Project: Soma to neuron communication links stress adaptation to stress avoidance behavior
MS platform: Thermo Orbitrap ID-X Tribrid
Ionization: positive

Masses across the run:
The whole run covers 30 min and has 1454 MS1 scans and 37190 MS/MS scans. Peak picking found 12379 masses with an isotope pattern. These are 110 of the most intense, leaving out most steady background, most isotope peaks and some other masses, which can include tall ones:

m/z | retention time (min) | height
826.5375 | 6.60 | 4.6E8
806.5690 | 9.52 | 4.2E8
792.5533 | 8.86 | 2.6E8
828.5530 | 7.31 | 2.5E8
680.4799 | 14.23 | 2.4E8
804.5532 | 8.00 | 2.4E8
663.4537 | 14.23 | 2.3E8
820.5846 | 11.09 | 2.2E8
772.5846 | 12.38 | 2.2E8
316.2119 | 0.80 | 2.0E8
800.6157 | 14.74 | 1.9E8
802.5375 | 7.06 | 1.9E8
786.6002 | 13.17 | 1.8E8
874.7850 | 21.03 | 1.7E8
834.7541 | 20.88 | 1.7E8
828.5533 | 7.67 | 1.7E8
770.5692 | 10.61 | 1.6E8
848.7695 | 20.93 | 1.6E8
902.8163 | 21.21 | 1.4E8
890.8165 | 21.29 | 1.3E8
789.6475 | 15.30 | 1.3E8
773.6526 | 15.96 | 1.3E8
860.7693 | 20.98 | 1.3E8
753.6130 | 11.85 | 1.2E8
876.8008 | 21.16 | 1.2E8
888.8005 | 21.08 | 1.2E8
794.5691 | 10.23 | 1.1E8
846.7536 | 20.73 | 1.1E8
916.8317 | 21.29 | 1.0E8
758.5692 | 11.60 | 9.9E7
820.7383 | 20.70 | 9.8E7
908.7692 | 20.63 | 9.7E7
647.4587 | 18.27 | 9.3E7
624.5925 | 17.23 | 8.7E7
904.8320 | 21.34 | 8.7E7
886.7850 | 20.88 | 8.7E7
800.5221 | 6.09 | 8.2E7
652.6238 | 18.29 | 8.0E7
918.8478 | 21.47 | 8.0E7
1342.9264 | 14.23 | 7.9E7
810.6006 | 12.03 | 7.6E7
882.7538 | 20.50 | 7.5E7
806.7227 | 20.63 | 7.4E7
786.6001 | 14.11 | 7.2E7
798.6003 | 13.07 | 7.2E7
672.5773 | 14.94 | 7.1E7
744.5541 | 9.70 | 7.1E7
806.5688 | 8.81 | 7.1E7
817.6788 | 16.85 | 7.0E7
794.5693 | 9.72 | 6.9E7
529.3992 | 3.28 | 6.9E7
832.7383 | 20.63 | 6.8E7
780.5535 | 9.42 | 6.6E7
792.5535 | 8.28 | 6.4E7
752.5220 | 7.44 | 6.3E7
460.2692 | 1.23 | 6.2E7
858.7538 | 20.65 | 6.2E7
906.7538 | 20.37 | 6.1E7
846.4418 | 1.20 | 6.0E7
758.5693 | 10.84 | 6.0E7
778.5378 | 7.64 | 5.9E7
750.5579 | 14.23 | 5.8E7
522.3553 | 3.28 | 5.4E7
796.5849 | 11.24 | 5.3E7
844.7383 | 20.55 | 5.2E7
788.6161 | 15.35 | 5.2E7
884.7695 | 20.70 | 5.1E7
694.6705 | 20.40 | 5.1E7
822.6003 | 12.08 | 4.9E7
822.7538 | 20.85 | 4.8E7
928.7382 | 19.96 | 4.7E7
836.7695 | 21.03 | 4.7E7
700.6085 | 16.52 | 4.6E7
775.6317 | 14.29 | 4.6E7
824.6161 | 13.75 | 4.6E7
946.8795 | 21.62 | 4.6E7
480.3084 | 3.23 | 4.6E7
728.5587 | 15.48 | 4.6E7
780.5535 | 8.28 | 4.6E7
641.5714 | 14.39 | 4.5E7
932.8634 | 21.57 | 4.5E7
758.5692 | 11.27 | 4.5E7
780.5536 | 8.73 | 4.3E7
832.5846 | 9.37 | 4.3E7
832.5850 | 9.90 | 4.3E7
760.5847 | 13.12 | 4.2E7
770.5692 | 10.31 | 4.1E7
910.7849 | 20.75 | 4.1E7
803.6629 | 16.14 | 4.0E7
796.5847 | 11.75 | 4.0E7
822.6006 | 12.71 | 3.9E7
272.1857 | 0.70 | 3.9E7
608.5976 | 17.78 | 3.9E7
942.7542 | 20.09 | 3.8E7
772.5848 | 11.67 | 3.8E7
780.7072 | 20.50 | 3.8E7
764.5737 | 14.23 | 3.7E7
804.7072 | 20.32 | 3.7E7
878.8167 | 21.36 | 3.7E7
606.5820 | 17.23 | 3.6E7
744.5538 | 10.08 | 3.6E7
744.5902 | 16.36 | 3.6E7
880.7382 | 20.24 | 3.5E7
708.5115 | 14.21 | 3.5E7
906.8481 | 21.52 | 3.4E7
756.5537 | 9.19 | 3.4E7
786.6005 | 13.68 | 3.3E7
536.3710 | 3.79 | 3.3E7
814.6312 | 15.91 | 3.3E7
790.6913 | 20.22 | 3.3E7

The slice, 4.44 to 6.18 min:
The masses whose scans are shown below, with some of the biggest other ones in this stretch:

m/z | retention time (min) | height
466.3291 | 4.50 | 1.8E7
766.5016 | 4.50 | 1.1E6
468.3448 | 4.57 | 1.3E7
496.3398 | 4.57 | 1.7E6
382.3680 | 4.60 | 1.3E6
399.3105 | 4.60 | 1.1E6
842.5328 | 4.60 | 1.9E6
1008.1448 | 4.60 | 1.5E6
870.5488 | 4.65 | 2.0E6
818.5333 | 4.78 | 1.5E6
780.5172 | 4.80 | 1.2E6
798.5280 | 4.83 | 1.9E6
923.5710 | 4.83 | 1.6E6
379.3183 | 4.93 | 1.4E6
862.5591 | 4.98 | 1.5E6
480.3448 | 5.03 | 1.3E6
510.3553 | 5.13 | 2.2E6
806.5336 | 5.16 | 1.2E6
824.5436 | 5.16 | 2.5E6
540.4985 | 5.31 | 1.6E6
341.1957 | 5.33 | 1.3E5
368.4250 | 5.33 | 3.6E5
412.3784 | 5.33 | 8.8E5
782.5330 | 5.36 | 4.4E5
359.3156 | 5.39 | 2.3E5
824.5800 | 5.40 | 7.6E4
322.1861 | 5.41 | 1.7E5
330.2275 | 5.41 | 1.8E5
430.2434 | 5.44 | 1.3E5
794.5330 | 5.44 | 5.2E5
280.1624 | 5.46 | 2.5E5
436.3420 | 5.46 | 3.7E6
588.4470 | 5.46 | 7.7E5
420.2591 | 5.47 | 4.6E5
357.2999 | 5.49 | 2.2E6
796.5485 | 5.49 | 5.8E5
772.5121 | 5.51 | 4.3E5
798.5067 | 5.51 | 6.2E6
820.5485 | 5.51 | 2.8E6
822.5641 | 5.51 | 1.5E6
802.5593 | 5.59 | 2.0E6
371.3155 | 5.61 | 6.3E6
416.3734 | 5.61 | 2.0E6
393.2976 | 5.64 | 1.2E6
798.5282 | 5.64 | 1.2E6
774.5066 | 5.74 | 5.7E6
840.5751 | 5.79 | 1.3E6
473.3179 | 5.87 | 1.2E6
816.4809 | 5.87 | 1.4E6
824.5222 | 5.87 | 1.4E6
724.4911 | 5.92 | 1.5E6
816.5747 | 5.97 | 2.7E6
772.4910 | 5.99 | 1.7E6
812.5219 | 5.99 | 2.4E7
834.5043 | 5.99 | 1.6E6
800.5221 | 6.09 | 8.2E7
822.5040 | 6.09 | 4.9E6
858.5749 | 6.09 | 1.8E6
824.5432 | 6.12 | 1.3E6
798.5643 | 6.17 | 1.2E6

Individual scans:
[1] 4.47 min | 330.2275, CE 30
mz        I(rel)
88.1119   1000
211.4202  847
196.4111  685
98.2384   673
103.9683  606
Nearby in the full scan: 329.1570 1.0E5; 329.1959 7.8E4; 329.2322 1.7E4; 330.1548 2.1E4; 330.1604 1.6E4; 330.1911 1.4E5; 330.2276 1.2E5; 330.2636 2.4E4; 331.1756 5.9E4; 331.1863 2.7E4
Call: Tentative composition C17H32NO5+. A better scan would help confirm this. Much of the strong signal is not assigned to this ion. The spectrum may be mixed.

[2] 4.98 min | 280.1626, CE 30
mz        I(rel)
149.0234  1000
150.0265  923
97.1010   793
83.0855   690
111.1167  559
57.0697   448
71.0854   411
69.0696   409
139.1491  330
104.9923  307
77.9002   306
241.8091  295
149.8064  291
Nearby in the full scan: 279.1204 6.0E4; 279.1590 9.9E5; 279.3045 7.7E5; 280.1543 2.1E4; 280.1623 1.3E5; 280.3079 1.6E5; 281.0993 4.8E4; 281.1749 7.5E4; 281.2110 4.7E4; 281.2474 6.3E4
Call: Composition C16H23O4+; not identified further. Class: Benzene and substituted derivatives. What was isolated is the M+1 isotope of that ion. The spectrum may be mixed.

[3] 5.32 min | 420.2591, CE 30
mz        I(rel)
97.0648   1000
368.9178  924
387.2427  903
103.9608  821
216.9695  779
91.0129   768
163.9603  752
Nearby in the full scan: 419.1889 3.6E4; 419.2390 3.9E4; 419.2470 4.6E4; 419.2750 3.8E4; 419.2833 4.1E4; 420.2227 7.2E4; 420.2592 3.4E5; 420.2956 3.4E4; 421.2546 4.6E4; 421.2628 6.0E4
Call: Tentative composition C20H38NO8+. A better scan would help confirm this. Much of the strong signal is not assigned to this ion.

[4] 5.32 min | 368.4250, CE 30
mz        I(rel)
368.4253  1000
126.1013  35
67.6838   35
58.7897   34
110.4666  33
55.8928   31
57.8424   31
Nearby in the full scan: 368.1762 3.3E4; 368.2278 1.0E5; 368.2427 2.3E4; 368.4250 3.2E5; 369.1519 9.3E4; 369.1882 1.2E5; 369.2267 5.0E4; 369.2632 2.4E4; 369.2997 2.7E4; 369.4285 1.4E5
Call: Tentative composition C25H54N+. A better scan would help confirm this. The spectrum may be mixed.

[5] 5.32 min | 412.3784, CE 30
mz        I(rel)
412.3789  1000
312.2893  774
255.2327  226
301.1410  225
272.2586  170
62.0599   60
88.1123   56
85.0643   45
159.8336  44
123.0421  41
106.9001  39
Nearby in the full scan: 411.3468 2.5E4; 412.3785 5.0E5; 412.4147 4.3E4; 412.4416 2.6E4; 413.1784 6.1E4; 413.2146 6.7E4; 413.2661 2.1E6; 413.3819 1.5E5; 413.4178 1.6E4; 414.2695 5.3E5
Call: Likely formula C25H49NO3 ([M+H]+, ion C25H50NO3+).
Chance of each structure for C25H49NO3 [M+H]+: CCCCCCCCCCCCCC(=O)OCCN1C(C)(C)CC(O)CC1(C)C (in silico): 0.19 | none of these: 0.81

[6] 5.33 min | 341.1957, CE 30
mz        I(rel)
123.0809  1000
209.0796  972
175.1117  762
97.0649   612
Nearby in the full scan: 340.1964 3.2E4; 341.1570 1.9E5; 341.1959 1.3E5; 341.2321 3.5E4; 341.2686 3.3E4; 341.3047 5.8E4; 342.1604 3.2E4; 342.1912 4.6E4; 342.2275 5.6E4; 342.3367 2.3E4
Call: Tentative composition C18H29O6+. The spectrum may be mixed.

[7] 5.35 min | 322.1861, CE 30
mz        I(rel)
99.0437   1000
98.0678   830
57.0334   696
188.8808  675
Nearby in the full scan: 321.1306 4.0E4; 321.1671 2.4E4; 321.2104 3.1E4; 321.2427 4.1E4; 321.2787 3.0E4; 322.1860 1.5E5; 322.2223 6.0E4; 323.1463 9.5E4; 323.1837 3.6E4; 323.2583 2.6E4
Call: Fragment formulas: 99.0437 C5H7O2+, 57.0334 C3H5O+. Tentative composition C14H28NO7+.

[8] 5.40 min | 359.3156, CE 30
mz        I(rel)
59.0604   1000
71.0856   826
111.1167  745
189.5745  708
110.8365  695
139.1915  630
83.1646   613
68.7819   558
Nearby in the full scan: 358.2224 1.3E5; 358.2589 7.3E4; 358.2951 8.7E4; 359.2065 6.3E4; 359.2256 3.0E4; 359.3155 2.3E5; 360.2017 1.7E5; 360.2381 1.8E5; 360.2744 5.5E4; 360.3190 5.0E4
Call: Fragment formulas: 111.1167 C8H15+, 71.0856 C5H11+. Composition C21H43O4+; not identified further. Much of the strong signal is not assigned to this ion.

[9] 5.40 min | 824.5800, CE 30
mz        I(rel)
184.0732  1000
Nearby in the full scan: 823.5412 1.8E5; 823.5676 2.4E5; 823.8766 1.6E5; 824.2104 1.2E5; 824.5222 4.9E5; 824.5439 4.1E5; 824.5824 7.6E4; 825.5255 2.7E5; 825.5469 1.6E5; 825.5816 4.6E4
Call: [M+H]+ of PC 38:5;O, C46H82NO9P.

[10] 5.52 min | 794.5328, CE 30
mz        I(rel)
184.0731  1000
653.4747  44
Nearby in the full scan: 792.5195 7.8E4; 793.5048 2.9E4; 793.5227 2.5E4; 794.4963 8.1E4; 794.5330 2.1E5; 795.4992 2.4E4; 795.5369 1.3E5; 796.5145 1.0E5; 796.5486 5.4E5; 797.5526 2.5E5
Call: Probably PC 36:6;O, C44H76NO9P, as [M+H]+.

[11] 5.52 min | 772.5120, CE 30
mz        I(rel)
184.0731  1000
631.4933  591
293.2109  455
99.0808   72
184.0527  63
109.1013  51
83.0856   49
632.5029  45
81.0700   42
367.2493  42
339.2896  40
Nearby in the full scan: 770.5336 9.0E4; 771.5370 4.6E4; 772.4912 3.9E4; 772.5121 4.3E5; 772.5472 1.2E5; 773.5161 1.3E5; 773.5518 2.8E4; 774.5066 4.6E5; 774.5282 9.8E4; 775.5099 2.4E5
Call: Precursor loses C2H8NO4P to 631.4933. Composition C41H75NO10P+; not identified further. A better scan would help confirm this.

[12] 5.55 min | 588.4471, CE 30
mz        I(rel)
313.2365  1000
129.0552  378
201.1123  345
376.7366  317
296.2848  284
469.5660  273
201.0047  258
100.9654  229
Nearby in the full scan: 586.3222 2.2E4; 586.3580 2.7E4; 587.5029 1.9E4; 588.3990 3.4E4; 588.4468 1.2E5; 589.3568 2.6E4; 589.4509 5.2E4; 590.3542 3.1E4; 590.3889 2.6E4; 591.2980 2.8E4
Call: Likely formula C32H58O8 ([M+NH4]+, ion C32H62NO8+). A better scan would help confirm this.

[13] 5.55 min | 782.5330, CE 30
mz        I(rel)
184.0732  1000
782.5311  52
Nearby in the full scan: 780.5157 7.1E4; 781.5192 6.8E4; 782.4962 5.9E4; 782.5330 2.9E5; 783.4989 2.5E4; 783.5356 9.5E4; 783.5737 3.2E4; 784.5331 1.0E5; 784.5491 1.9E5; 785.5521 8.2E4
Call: Tentative composition C43H77NO9P+.

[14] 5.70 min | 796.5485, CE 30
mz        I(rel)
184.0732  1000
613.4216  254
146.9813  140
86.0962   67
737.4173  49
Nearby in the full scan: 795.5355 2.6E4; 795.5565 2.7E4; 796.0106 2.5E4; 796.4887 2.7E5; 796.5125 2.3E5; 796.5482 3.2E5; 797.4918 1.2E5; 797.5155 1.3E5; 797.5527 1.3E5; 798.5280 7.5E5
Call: Assigned ions: 613.4216 C34H62O7P+, 184.0732 C5H15NO4P+. Probably PC 36:5;O, C44H78NO9P, as [M+H]+. The spectrum may be mixed.

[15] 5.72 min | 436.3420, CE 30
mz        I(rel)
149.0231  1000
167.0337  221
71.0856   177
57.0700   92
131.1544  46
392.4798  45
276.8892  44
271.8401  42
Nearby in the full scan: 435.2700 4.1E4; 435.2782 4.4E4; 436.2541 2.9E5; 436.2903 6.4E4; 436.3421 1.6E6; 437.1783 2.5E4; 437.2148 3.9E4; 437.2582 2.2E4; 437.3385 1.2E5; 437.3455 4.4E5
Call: Peaks explained: 167.0337 C8H7O4+, 149.0231 C8H5O3+. Likely formula C26H42O4 ([M+NH4]+, ion C26H46NO4+).
Chance of each structure for C26H42O4 [M+NH4]+: Dinonyl phthalate, CCCCCCCCCOC(=O)c1ccccc1C(=O)OCCCCCCCCC: 0.11 | Octyl decyl phthalate, CCCCCCCCCCOC(=O)c1ccccc1C(=O)OCCCCCCCC: 0.05 | 1-O-heptyl 2-O-undecyl benzene-1,2-dicarboxylate, CCCCCCCCCCCOC(=O)c1ccccc1C(=O)OCCCCCCC: 0.04 | bis(2-ethylheptyl) benzene-1,2-dicarboxylate, CCCCCC(CC)COC(=O)c1ccccc1C(=O)OCC(CC)CCCCC: 0.03 | none of these: 0.77

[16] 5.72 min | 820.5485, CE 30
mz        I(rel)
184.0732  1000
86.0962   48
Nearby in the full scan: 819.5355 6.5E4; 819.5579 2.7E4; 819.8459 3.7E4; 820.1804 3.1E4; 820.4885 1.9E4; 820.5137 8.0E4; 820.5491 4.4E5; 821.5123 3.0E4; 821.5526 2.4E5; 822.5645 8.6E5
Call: Probably PC 38:7;O, C46H78NO9P, as [M+H]+.

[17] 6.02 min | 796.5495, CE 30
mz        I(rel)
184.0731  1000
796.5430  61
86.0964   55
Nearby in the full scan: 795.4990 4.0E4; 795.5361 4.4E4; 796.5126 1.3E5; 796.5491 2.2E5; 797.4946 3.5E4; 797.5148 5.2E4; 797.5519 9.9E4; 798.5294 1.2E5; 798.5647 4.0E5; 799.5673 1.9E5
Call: Fragment formulas: 184.0731 C5H15NO4P+, 86.0964 C5H12N+. Likely formula C44H78NO9P ([M+H]+, ion C44H79NO9P+).

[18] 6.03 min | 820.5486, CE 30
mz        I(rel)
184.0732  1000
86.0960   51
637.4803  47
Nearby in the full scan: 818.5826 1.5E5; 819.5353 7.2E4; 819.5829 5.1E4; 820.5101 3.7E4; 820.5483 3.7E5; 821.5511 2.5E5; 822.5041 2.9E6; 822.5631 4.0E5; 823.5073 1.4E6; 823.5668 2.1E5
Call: Peaks explained: 184.0732 C5H15NO4P+, 86.0960 C5H12N+. Probably PC 38:7;O, C46H78NO9P, as [M+H]+.

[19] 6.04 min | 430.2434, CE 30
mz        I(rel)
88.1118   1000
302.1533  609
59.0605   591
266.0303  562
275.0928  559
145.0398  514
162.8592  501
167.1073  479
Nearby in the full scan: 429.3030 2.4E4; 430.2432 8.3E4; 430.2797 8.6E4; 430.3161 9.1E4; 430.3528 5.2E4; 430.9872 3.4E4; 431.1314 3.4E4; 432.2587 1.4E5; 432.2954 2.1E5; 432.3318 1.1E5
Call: Tentative composition C21H36NO8+. This ion alone may not settle the call. Much of the strong signal is not assigned to this ion. The spectrum may be mixed.

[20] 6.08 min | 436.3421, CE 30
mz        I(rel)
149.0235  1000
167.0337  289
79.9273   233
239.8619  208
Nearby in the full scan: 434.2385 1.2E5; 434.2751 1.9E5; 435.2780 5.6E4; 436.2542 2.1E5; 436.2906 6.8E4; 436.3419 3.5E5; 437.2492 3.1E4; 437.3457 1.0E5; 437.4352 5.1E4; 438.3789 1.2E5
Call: Assigned ions: 167.0337 C8H7O4+, 149.0235 C8H5O3+. Composition C26H46NO4+; not identified further. Class: Benzene and substituted derivatives.
Chance of each structure for C26H42O4 [M+NH4]+: Dinonyl phthalate, CCCCCCCCCOC(=O)c1ccccc1C(=O)OCCCCCCCCC: 0.17 | 2-octadecoxycarbonylbenzoic acid, CCCCCCCCCCCCCCCCCCOC(=O)c1ccccc1C(=O)O: 0.05 | Octyl decyl phthalate, CCCCCCCCCCOC(=O)c1ccccc1C(=O)OCCCCCCCC: 0.04 | none of these: 0.74

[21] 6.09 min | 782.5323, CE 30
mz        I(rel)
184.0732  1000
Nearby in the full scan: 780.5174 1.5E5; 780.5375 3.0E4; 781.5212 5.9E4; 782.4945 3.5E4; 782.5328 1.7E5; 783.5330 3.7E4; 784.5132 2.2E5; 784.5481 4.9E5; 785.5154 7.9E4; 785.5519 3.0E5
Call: Composition C41H78NNaO9P+; not identified further. Class: Glycerophospholipids. This ion alone may not settle the call.

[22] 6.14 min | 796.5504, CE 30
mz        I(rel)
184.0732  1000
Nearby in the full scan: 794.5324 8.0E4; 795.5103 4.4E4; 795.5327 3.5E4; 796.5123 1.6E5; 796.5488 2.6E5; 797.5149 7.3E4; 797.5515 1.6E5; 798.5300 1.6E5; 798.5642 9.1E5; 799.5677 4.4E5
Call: Likely formula C44H78NO9P ([M+H]+, ion C44H79NO9P+).

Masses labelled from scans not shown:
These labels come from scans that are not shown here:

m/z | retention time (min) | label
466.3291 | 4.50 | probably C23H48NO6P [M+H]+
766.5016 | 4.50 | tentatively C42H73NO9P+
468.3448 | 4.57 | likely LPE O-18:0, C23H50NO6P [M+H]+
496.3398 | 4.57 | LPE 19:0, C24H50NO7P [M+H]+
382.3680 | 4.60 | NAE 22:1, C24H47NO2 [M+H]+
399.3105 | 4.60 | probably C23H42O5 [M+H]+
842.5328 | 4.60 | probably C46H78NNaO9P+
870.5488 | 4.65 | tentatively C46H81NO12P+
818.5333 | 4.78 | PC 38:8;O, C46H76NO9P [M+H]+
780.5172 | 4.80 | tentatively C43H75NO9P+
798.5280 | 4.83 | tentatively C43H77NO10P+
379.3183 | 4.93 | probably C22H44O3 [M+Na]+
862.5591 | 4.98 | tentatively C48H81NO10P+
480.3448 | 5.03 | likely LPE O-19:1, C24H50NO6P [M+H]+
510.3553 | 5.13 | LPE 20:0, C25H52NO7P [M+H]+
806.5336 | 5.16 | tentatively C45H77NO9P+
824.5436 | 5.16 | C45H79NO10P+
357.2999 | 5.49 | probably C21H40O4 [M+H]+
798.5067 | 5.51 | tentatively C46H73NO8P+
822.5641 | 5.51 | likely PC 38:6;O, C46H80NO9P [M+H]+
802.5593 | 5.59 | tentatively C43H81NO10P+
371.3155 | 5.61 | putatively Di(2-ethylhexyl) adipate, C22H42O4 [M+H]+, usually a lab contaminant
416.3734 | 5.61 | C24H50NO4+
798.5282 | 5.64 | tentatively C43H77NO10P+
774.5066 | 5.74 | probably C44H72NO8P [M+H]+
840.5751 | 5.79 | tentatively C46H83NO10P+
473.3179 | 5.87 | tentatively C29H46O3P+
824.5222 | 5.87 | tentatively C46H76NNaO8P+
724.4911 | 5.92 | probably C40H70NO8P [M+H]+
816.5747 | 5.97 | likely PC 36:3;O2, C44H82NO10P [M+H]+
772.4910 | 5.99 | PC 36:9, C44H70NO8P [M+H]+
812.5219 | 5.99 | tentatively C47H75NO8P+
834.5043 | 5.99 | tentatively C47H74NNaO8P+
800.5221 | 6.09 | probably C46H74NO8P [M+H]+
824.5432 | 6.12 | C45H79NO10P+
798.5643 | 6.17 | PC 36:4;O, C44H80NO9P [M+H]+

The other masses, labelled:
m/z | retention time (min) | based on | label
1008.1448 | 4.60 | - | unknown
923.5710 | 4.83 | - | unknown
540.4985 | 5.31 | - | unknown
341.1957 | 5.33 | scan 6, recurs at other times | tentatively C18H29O6+ (the spectrum may be mixed) (perhaps background, or a peak's tail)
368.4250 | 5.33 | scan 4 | tentatively C25H54N+ (the spectrum may be mixed)
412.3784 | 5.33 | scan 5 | probably C25H49NO3 [M+H]+
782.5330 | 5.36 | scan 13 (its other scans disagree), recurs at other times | tentatively C43H77NO9P+ (perhaps background, or a peak's tail)
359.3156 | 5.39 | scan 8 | probably C21H43O4+ (the spectrum may be mixed)
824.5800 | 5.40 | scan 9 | PC 38:5;O, C46H82NO9P [M+H]+
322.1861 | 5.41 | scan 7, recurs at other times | tentatively C14H28NO7+ (perhaps background, or a peak's tail)
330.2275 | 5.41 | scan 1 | tentatively C17H32NO5+ (the spectrum may be mixed)
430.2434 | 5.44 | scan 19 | tentatively C21H36NO8+ (the spectrum may be mixed)
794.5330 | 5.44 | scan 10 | likely PC 36:6;O, C44H76NO9P [M+H]+
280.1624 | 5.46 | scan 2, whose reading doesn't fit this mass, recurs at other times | unknown (perhaps background, or a peak's tail)
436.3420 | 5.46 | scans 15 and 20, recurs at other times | probably C26H42O4 [M+NH4]+ (perhaps background, or a peak's tail)
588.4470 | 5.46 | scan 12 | probably C32H58O8 [M+NH4]+
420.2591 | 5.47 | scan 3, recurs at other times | tentatively C20H38NO8+ (the spectrum may be mixed) (perhaps background, or a peak's tail)
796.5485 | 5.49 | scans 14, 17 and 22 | likely PC 36:5;O, C44H78NO9P [M+H]+ (the spectrum may be mixed)
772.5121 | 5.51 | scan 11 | probably C41H75NO10P+
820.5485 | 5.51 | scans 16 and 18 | likely PC 38:7;O, C46H78NO9P [M+H]+
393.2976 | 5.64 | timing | probably [M+Na]+ of the molecule that gives 371.3155 (putatively Di(2-ethylhexyl) adipate), usually a lab contaminant
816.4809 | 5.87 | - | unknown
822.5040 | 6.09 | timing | probably [M+Na]+ of the molecule that gives 800.5221 (C46H74NO8P)
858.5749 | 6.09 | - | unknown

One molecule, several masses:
- At 5.61 min, 2 masses probably come from one molecule, putatively Di(2-ethylhexyl) adipate (C22H42O4), usually a lab contaminant: 371.3155 [M+H]+ and 393.2976 [M+Na]+.
- At 6.09 min, 2 masses probably come from one molecule, C46H74NO8P: 800.5221 [M+H]+ and 822.5040 [M+Na]+.